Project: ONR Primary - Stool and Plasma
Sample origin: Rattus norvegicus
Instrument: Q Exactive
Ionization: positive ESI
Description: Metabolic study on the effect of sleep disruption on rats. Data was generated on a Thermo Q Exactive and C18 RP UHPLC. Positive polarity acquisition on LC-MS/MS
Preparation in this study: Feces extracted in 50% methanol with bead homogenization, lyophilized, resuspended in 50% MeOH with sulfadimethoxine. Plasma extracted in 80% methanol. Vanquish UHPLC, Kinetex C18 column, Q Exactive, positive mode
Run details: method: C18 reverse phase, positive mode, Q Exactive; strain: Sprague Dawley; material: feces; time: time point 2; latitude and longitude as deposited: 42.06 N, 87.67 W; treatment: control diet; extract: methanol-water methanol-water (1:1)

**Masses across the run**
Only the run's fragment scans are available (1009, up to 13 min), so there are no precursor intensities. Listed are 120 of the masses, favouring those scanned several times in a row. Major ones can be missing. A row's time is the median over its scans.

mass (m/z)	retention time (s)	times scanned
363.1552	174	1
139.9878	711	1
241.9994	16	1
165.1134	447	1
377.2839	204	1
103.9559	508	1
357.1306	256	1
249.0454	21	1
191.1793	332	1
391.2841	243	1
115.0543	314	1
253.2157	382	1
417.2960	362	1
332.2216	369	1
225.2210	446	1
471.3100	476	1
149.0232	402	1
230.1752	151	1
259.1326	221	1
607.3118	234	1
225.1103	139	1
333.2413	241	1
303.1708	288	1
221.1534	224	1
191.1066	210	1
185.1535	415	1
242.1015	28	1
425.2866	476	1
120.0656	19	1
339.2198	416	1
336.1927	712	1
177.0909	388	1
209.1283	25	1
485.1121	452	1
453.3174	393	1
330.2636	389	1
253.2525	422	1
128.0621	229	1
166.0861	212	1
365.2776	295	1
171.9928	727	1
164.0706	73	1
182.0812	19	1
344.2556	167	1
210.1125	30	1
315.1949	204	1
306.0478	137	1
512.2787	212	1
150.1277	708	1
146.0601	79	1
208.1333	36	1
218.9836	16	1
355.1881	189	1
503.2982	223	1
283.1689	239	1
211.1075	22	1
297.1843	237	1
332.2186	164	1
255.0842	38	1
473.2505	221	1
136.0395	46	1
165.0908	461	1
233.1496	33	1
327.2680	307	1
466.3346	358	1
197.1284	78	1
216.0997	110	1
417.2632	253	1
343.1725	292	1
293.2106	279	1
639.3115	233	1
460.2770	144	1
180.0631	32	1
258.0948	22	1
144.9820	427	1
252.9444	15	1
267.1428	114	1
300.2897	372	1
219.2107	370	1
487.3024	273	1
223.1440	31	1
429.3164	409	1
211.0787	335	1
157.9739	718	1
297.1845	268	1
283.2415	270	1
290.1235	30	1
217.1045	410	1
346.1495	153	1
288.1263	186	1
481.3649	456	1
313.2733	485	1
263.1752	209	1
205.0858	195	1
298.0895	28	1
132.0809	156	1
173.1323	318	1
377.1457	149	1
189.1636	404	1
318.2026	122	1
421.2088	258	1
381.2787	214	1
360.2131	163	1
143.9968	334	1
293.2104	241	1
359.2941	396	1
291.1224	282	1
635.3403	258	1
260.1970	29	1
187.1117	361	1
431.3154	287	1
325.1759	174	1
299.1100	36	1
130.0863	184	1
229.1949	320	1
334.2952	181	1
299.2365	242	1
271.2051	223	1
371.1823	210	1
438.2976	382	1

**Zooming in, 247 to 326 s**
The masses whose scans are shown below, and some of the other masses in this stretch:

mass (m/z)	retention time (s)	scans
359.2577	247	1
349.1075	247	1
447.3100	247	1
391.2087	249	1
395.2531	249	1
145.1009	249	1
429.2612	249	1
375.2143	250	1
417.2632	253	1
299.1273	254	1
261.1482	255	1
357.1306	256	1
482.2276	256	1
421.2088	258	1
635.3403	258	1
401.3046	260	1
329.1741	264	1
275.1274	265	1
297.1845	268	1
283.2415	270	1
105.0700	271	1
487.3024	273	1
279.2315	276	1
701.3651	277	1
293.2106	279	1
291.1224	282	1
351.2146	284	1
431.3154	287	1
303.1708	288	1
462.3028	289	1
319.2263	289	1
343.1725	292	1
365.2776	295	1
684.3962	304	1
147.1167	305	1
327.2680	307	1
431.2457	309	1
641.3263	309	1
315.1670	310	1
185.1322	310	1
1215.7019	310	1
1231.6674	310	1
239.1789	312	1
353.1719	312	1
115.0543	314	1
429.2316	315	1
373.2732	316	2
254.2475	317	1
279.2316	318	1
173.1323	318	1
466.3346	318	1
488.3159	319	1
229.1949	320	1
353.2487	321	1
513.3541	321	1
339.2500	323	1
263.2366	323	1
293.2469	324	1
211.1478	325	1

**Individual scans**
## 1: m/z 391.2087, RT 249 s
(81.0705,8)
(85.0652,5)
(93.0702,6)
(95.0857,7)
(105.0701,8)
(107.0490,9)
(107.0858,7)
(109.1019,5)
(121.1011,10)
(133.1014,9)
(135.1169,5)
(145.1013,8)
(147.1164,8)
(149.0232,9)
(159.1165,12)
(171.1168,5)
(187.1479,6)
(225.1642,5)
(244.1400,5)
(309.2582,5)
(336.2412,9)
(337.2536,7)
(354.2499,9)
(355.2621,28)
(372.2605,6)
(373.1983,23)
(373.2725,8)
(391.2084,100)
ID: C20H32NaO6+; most likely C20H32O6 as [M+Na]+. No structure assigned. Estimated probability 0.89.
Peaks:
391.2084 = C20H32NaO6+ (precursor)
373.1983 = C20H30NaO5+ (H2O lost)
225.1642 = C17H21+
187.1479 = C14H19+
171.1168 = C13H15+
159.1165 = C12H15+
149.0232 = C8H5O3+
147.1164 = C11H15+
145.1013 = C11H13+
135.1169 = C10H15+
133.1014 = C10H13+
121.1011 = C9H13+
109.1019 = C8H13+
107.0858 = C8H11+
107.0490 = C7H7O+
105.0701 = C8H9+
95.0857 = C7H11+
93.0702 = C7H9+
85.0652 = C5H9O+
81.0705 = C6H9+

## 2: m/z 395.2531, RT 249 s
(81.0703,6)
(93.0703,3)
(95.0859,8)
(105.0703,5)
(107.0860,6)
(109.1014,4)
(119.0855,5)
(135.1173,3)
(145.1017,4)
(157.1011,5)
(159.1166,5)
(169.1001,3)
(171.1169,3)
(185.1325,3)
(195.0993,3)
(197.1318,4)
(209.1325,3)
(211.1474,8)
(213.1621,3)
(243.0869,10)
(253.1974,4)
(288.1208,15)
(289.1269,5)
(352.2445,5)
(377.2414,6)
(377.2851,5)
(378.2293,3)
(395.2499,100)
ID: Low-mass fragments fit 171.1169 C13H15+, 159.1166 C12H15+, 157.1011 C12H13+, 145.1017 C11H13+, 135.1173 C10H15+, 119.0855 C9H11+, 109.1014 C8H13+, 107.0860 C8H11+, 105.0703 C8H9+, 95.0859 C7H11+, 93.0703 C7H9+, 81.0703 C6H9+. Formula: undetermined. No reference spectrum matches.

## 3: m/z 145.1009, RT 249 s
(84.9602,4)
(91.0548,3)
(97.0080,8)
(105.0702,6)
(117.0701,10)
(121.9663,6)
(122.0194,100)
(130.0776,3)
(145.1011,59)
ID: Composition C11H13+; not identified further. May be an in-source fragment. Much of the strong signal is not assigned to this ion.

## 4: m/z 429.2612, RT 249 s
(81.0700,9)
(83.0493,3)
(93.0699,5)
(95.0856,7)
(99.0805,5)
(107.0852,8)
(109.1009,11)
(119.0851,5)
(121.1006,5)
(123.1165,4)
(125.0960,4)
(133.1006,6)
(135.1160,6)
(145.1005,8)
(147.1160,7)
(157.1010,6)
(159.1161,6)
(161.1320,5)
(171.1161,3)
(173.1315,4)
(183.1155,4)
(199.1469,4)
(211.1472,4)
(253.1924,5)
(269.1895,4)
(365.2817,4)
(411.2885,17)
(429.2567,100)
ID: Low-mass fragments fit 161.1320 C12H17+, 157.1010 C12H13+, 125.0960 C8H13O+, 123.1165 C9H15+, 119.0851 C9H11+, 109.1009 C8H13+, 107.0852 C8H11+, 99.0805 C6H11O+, 95.0856 C7H11+, 93.0699 C7H9+, 83.0493 C5H7O+, 81.0700 C6H9+. Formula: undetermined. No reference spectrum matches.

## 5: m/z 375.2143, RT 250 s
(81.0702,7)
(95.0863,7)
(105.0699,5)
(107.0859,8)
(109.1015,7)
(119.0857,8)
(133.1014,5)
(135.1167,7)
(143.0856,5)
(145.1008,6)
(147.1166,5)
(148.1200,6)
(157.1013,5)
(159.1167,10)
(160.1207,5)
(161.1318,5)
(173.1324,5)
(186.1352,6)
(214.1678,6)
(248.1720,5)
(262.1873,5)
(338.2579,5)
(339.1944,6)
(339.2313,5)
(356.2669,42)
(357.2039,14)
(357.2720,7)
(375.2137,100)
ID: Ion formula probably C20H32NaO5+. Estimated probability 0.84.
Candidates for C20H32O5 [M+Na]+, with the chance of each:
Thromboxane A2, CCCCCC(O)C=CC1OC2CC(O2)C1CC=CCCCC(=O)O: 20%
not listed: 80%
Peaks:
375.2137 = C20H32NaO5+ (precursor)
357.2039 = C20H30NaO4+ (H2O lost)
173.1324 = C13H17+
161.1318 = C12H17+
159.1167 = C12H15+
157.1013 = C12H13+
147.1166 = C11H15+
145.1008 = C11H13+
143.0856 = C11H11+
135.1167 = C10H15+
133.1014 = C10H13+
119.0857 = C9H11+
109.1015 = C8H13+
107.0859 = C8H11+
105.0699 = C8H9+
95.0863 = C7H11+
81.0702 = C6H9+

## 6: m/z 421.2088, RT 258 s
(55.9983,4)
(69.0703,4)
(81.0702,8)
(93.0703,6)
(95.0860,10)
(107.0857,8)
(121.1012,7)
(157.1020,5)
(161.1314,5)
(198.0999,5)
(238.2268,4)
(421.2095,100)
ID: C23H30N2NaO4+; most likely C23H30N2O4 as [M+Na]+. No structure assigned. Another ion of the same compound would help confirm this. Estimated probability 0.79.
Peaks:
421.2095 = C23H30N2NaO4+ (precursor)
198.0999 = C9H14N2O3+•
157.1020 = C12H13+
121.1012 = C9H13+
107.0857 = C8H11+
95.0860 = C7H11+
93.0703 = C7H9+
81.0702 = C6H9+
69.0703 = C5H9+

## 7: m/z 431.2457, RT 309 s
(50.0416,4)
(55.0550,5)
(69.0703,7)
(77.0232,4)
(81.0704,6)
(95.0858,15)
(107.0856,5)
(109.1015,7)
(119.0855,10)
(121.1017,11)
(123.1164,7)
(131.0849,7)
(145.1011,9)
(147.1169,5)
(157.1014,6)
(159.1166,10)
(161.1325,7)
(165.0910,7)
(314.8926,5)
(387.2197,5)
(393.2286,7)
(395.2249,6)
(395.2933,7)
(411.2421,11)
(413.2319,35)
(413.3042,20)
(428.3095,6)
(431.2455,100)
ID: Losses from the precursor: 2 H2O to 395.2249. Low-mass fragments fit 161.1325 C12H17+, 159.1166 C12H15+, 157.1014 C12H13+, 147.1169 C11H15+, 145.1011 C11H13+, 123.1164 C9H15+, 121.1017 C9H13+, 119.0855 C9H11+, 109.1015 C8H13+, 107.0856 C8H11+, 95.0858 C7H11+, 81.0704 C6H9+, 77.0232 C2H5O3+, 69.0703 C5H9+. Formula: undetermined. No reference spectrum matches.

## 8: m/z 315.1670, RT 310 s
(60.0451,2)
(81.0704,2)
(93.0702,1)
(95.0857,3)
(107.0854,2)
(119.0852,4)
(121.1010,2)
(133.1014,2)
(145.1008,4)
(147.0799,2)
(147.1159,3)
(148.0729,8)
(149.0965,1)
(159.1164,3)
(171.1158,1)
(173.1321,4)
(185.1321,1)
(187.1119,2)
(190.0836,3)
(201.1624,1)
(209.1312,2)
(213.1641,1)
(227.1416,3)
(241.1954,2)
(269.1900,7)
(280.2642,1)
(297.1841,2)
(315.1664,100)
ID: Low-mass fragments fit 173.1321 C13H17+, 159.1164 C12H15+, 149.0965 C10H13O+, 145.1008 C11H13+, 133.1014 C10H13+, 121.1010 C9H13+, 119.0852 C9H11+, 107.0854 C8H11+, 95.0857 C7H11+, 93.0702 C7H9+, 81.0704 C6H9+. Formula: undetermined. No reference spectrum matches.

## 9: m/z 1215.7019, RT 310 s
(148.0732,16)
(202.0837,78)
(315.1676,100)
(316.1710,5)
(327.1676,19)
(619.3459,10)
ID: Ion formula probably C66H96N8NaO12+. Estimated probability 0.88. Likely class: Tetrapyrroles and derivatives.
Peaks:
148.0732 = C7H11NNaO+

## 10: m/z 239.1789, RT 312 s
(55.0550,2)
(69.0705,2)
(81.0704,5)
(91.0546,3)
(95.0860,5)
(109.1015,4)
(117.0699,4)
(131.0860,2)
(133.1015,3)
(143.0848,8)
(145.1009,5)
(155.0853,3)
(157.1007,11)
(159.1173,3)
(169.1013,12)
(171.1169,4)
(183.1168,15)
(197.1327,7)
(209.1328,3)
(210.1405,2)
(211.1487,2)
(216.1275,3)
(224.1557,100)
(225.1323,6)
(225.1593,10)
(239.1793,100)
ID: Ion formula probably C18H23+. Estimated probability 0.78.
Peaks:
239.1793 = C18H23+ (precursor)
224.1557 = C17H20+•
197.1327 = C15H17+ (C3H6 lost)
183.1168 = C14H15+ (C4H8 lost)
169.1013 = C13H13+ (C5H10 lost)
157.1007 = C12H13+ (C6H10 lost)
145.1009 = C11H13+ (C7H10 lost)
143.0848 = C11H11+ (C7H12 lost)
95.0860 = C7H11+
81.0704 = C6H9+

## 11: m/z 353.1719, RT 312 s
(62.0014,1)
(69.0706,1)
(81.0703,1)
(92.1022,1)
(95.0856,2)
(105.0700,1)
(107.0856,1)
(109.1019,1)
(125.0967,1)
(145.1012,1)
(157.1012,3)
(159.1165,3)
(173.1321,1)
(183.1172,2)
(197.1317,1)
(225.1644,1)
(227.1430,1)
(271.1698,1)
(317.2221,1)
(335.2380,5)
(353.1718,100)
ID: C20H26NaO4+; most likely C20H26O4 as [M+Na]+. No structure assigned. Estimated probability 0.85.
Peaks:
353.1718 = C20H26NaO4+ (precursor)
271.1698 = C18H23O2+ (C2H3NaO2 lost)
227.1430 = C16H19O+
225.1644 = C17H21+
197.1317 = C15H17+
183.1172 = C14H15+
173.1321 = C13H17+
159.1165 = C12H15+
157.1012 = C12H13+
145.1012 = C11H13+
125.0967 = C8H13O+
109.1019 = C8H13+
107.0856 = C8H11+
105.0700 = C8H9+
95.0856 = C7H11+
81.0703 = C6H9+
69.0706 = C5H9+

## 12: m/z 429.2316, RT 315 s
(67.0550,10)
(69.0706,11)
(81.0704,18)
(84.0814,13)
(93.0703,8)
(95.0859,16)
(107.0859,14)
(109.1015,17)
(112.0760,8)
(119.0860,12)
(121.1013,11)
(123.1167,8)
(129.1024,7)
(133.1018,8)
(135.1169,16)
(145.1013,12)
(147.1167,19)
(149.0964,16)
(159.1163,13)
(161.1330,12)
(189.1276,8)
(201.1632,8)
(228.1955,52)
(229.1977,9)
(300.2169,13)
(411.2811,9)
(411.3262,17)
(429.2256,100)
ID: Low-mass fragments fit 161.1330 C12H17+, 149.0964 C10H13O+, 147.1167 C11H15+, 145.1013 C11H13+, 135.1169 C10H15+, 133.1018 C10H13+, 129.1024 C6H13N2O+, 123.1167 C9H15+, 121.1013 C9H13+, 119.0860 C9H11+, 112.0760 C6H10NO+, 109.1015 C8H13+, 107.0859 C8H11+, 95.0859 C7H11+, 93.0703 C7H9+, 84.0814 C5H10N+, 81.0704 C6H9+, 69.0706 C5H9+. Possible markers: 84.0814 (lysine or pipecolate immonium). Formula: undetermined. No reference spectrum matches.

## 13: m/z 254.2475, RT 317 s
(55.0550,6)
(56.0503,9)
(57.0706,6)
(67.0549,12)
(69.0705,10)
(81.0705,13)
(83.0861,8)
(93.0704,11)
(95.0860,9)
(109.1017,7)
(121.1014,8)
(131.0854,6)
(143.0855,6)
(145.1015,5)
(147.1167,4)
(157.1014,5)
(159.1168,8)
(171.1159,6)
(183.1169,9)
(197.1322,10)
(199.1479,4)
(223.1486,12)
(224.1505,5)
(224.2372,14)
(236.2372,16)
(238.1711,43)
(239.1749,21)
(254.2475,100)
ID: Composition C16H32NO+; not identified further.

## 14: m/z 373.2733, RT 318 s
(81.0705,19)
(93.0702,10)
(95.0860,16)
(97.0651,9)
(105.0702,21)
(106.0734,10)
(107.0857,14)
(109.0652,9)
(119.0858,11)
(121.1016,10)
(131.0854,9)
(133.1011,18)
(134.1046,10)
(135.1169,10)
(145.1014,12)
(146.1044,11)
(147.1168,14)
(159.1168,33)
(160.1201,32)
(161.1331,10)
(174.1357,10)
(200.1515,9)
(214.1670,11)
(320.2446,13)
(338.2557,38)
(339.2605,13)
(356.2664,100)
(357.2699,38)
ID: Ion formula probably C24H37O3+. Much of the strong signal is not assigned to this ion.

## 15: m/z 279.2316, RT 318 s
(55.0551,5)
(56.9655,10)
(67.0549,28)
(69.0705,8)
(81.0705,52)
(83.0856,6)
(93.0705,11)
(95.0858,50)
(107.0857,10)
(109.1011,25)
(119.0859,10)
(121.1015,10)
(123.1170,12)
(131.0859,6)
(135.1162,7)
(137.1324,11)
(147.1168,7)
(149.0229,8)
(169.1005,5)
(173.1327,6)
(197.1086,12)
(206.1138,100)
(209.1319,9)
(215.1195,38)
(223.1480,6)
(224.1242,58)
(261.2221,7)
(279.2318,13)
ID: Composition C18H31O2+; not identified further.

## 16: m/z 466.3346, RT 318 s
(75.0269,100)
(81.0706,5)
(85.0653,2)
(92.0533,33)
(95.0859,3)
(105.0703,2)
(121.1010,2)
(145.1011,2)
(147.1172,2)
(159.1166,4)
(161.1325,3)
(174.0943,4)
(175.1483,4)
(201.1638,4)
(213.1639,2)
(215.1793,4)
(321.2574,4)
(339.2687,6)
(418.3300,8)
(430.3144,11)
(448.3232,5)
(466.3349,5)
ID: Tentatively CSCCNC(=O)CCC(C)C1CCC2C3CCC4CC(O)CCC4(C)C3CC(O)C12C or a related isomer (C27H47NO3S, [M+H]+). Estimated probability 0.52. Likely class: Steroids and steroid derivatives.
Candidates for C27H47NO3S [M+H]+, with the chance of each:
CSCCNC(=O)CCC(C)C1CCC2C3CCC4CC(O)CCC4(C)C3CC(O)C12C: 31%
CSCCNC(=O)CCC(C)C1CCC2C3C(O)CC4CC(O)CCC4(C)C3CCC12C: 19%
not listed: 50%
Peaks:
466.3349 = C27H48NO3S+ (precursor)
448.3232 = C27H46NO2S+ (H2O lost)
430.3144 = C27H44NOS+ (2 H2O lost)
339.2687 = C24H35O+
321.2574 = C24H33+
92.0533 = C3H10NS+
81.0706 = C6H9+
75.0269 = C3H7S+

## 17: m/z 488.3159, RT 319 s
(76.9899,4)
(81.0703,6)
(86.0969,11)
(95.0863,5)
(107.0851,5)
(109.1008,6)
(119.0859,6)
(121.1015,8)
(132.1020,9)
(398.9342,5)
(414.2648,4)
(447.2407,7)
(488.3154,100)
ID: Comes out with scan 16, and the two masses fit one molecule, C27H47NO3S, as [M+H]+ there and [M+Na]+ here. Tentatively CSCCNC(=O)CCC(C)C1CCC2C3CCC4CC(O)CCC4(C)C3CC(O)C12C or a related isomer (C27H47NO3S, [M+Na]+). Estimated probability 0.52. Likely class: Steroids and steroid derivatives. Another ion of the same compound would help confirm this.
Peaks:
488.3154 = C27H47NNaO3S+ (precursor)
132.1020 = C6H14NO2+
121.1015 = C9H13+
119.0859 = C9H11+
109.1008 = C8H13+
107.0851 = C8H11+
95.0863 = C7H11+
86.0969 = C5H12N+
81.0703 = C6H9+

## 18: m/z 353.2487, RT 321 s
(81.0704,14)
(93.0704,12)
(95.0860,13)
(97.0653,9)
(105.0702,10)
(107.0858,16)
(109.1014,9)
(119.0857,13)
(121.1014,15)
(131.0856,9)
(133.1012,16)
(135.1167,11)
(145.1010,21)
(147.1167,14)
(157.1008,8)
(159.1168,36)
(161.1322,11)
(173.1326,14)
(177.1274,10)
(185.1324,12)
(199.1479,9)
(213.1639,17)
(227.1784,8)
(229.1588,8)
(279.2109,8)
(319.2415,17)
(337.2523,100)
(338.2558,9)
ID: Low-mass fragments fit 173.1326 C13H17+, 161.1322 C12H17+, 159.1168 C12H15+, 157.1008 C12H13+, 147.1167 C11H15+, 145.1010 C11H13+, 135.1167 C10H15+, 133.1012 C10H13+, 131.0856 C10H11+, 121.1014 C9H13+, 119.0857 C9H11+, 109.1014 C8H13+, 107.0858 C8H11+, 105.0702 C8H9+, 97.0653 C6H9O+, 95.0860 C7H11+, 93.0704 C7H9+, 81.0704 C6H9+. Formula: undetermined. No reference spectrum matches.

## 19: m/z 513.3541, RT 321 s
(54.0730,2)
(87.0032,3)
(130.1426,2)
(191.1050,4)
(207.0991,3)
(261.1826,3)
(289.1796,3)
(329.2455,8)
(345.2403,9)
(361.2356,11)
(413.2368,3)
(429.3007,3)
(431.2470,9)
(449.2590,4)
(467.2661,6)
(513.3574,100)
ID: Ion formula probably C30H50NaO5+. Estimated probability 0.73.
Peaks:
513.3574 = C30H50NaO5+ (precursor)
429.3007 = C27H41O4+
361.2356 = C20H34NaO4+
345.2403 = C20H34NaO3+
329.2455 = C20H34NaO2+
289.1796 = C18H25O3+
261.1826 = C15H26NaO2+
207.0991 = C10H16NaO3+
191.1050 = C10H16NaO2+

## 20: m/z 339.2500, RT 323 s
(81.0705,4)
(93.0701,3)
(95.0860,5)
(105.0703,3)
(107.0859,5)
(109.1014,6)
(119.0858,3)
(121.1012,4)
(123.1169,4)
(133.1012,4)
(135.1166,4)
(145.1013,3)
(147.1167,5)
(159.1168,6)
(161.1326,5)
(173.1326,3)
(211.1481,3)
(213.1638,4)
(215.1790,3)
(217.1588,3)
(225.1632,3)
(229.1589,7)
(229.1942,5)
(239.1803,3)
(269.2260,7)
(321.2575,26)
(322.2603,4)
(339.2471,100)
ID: Low-mass fragments fit 135.1166 C10H15+, 133.1012 C10H13+, 123.1169 C9H15+, 121.1012 C9H13+, 119.0858 C9H11+, 109.1014 C8H13+, 107.0859 C8H11+, 105.0703 C8H9+, 95.0860 C7H11+, 93.0701 C7H9+, 81.0705 C6H9+. Formula: undetermined. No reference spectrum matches.

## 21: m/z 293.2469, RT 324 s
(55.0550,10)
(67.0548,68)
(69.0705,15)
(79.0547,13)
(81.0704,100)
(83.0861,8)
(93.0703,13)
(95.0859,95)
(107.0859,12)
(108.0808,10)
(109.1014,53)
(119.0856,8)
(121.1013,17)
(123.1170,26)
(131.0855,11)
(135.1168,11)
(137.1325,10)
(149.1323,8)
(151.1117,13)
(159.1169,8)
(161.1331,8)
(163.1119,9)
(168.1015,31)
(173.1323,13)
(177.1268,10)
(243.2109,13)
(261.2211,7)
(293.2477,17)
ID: A weak lead: FA 18:3 methyl ester, C19H32O2, [M+H]+. Estimated probability 0.58.
Peaks:
293.2477 = C19H33O2+ (precursor)
261.2211 = C18H29O+ (CH4O lost)
243.2109 = C18H27+
177.1268 = C12H17O+
163.1119 = C11H15O+
161.1331 = C12H17+
159.1169 = C12H15+
151.1117 = C10H15O+
149.1323 = C11H17+
137.1325 = C10H17+
135.1168 = C10H15+
131.0855 = C10H11+
123.1170 = C9H15+
121.1013 = C9H13+
119.0856 = C9H11+
109.1014 = C8H13+
107.0859 = C8H11+
95.0859 = C7H11+
93.0703 = C7H9+
83.0861 = C6H11+
81.0704 = C6H9+
79.0547 = C6H7+
69.0705 = C5H9+
67.0548 = C5H7+
55.0550 = C4H7+

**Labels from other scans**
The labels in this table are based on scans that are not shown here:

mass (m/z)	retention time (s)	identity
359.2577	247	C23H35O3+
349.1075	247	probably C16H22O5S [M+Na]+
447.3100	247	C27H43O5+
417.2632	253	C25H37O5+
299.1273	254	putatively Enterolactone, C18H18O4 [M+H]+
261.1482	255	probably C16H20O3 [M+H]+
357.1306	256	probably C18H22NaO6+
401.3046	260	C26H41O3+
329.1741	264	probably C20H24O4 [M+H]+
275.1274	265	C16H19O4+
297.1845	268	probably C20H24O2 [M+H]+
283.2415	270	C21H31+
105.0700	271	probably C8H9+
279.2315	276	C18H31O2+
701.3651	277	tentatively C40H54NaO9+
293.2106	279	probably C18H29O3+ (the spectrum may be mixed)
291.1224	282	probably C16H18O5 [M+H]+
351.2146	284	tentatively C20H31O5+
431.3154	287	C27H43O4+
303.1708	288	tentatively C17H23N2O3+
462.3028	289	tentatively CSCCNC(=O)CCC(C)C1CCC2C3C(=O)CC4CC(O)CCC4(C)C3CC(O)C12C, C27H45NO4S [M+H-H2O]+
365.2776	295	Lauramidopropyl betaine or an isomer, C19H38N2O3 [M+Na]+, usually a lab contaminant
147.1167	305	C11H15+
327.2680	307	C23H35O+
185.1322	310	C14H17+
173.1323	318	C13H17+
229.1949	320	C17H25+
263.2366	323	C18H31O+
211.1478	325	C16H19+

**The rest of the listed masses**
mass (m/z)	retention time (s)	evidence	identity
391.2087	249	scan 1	probably C20H32O6 [M+Na]+
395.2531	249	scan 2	unknown
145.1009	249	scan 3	probably C11H13+ (the spectrum may be mixed)
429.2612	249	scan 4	unknown
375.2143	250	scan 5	tentatively C20H32NaO5+
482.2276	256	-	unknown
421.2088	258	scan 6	probably C23H30N2O4 [M+Na]+
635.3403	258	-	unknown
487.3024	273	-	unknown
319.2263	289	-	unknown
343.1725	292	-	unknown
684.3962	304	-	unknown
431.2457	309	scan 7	unknown
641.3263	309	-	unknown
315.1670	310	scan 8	unknown
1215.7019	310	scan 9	tentatively C66H96N8NaO12+
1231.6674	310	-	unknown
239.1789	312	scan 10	tentatively C18H23+
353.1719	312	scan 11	probably C20H26O4 [M+Na]+
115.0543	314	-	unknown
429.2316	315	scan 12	unknown
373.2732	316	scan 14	tentatively C24H37O3+ (the spectrum may be mixed)
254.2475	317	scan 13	probably C16H32NO+
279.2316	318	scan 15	probably C18H31O2+
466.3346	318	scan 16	tentatively CSCCNC(=O)CCC(C)C1CCC2C3CCC4CC(O)CCC4(C)C3CC(O)C12C or an isomer, C27H47NO3S [M+H]+
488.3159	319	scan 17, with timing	probably [M+Na]+ of the molecule that gives 466.3346 (C27H47NO3S)
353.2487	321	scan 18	unknown
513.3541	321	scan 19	tentatively C30H50NaO5+
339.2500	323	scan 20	unknown
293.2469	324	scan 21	tentatively FA 18:3 methyl ester, C19H32O2 [M+H]+

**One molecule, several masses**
- At 318 s, 2 masses probably come from one molecule, tentatively CSCCNC(=O)CCC(C)C1CCC2C3CCC4CC(O)CCC4(C)C3CC(O)C12C or an isomer (C27H47NO3S): 466.3346 [M+H]+ and 488.3159 [M+Na]+.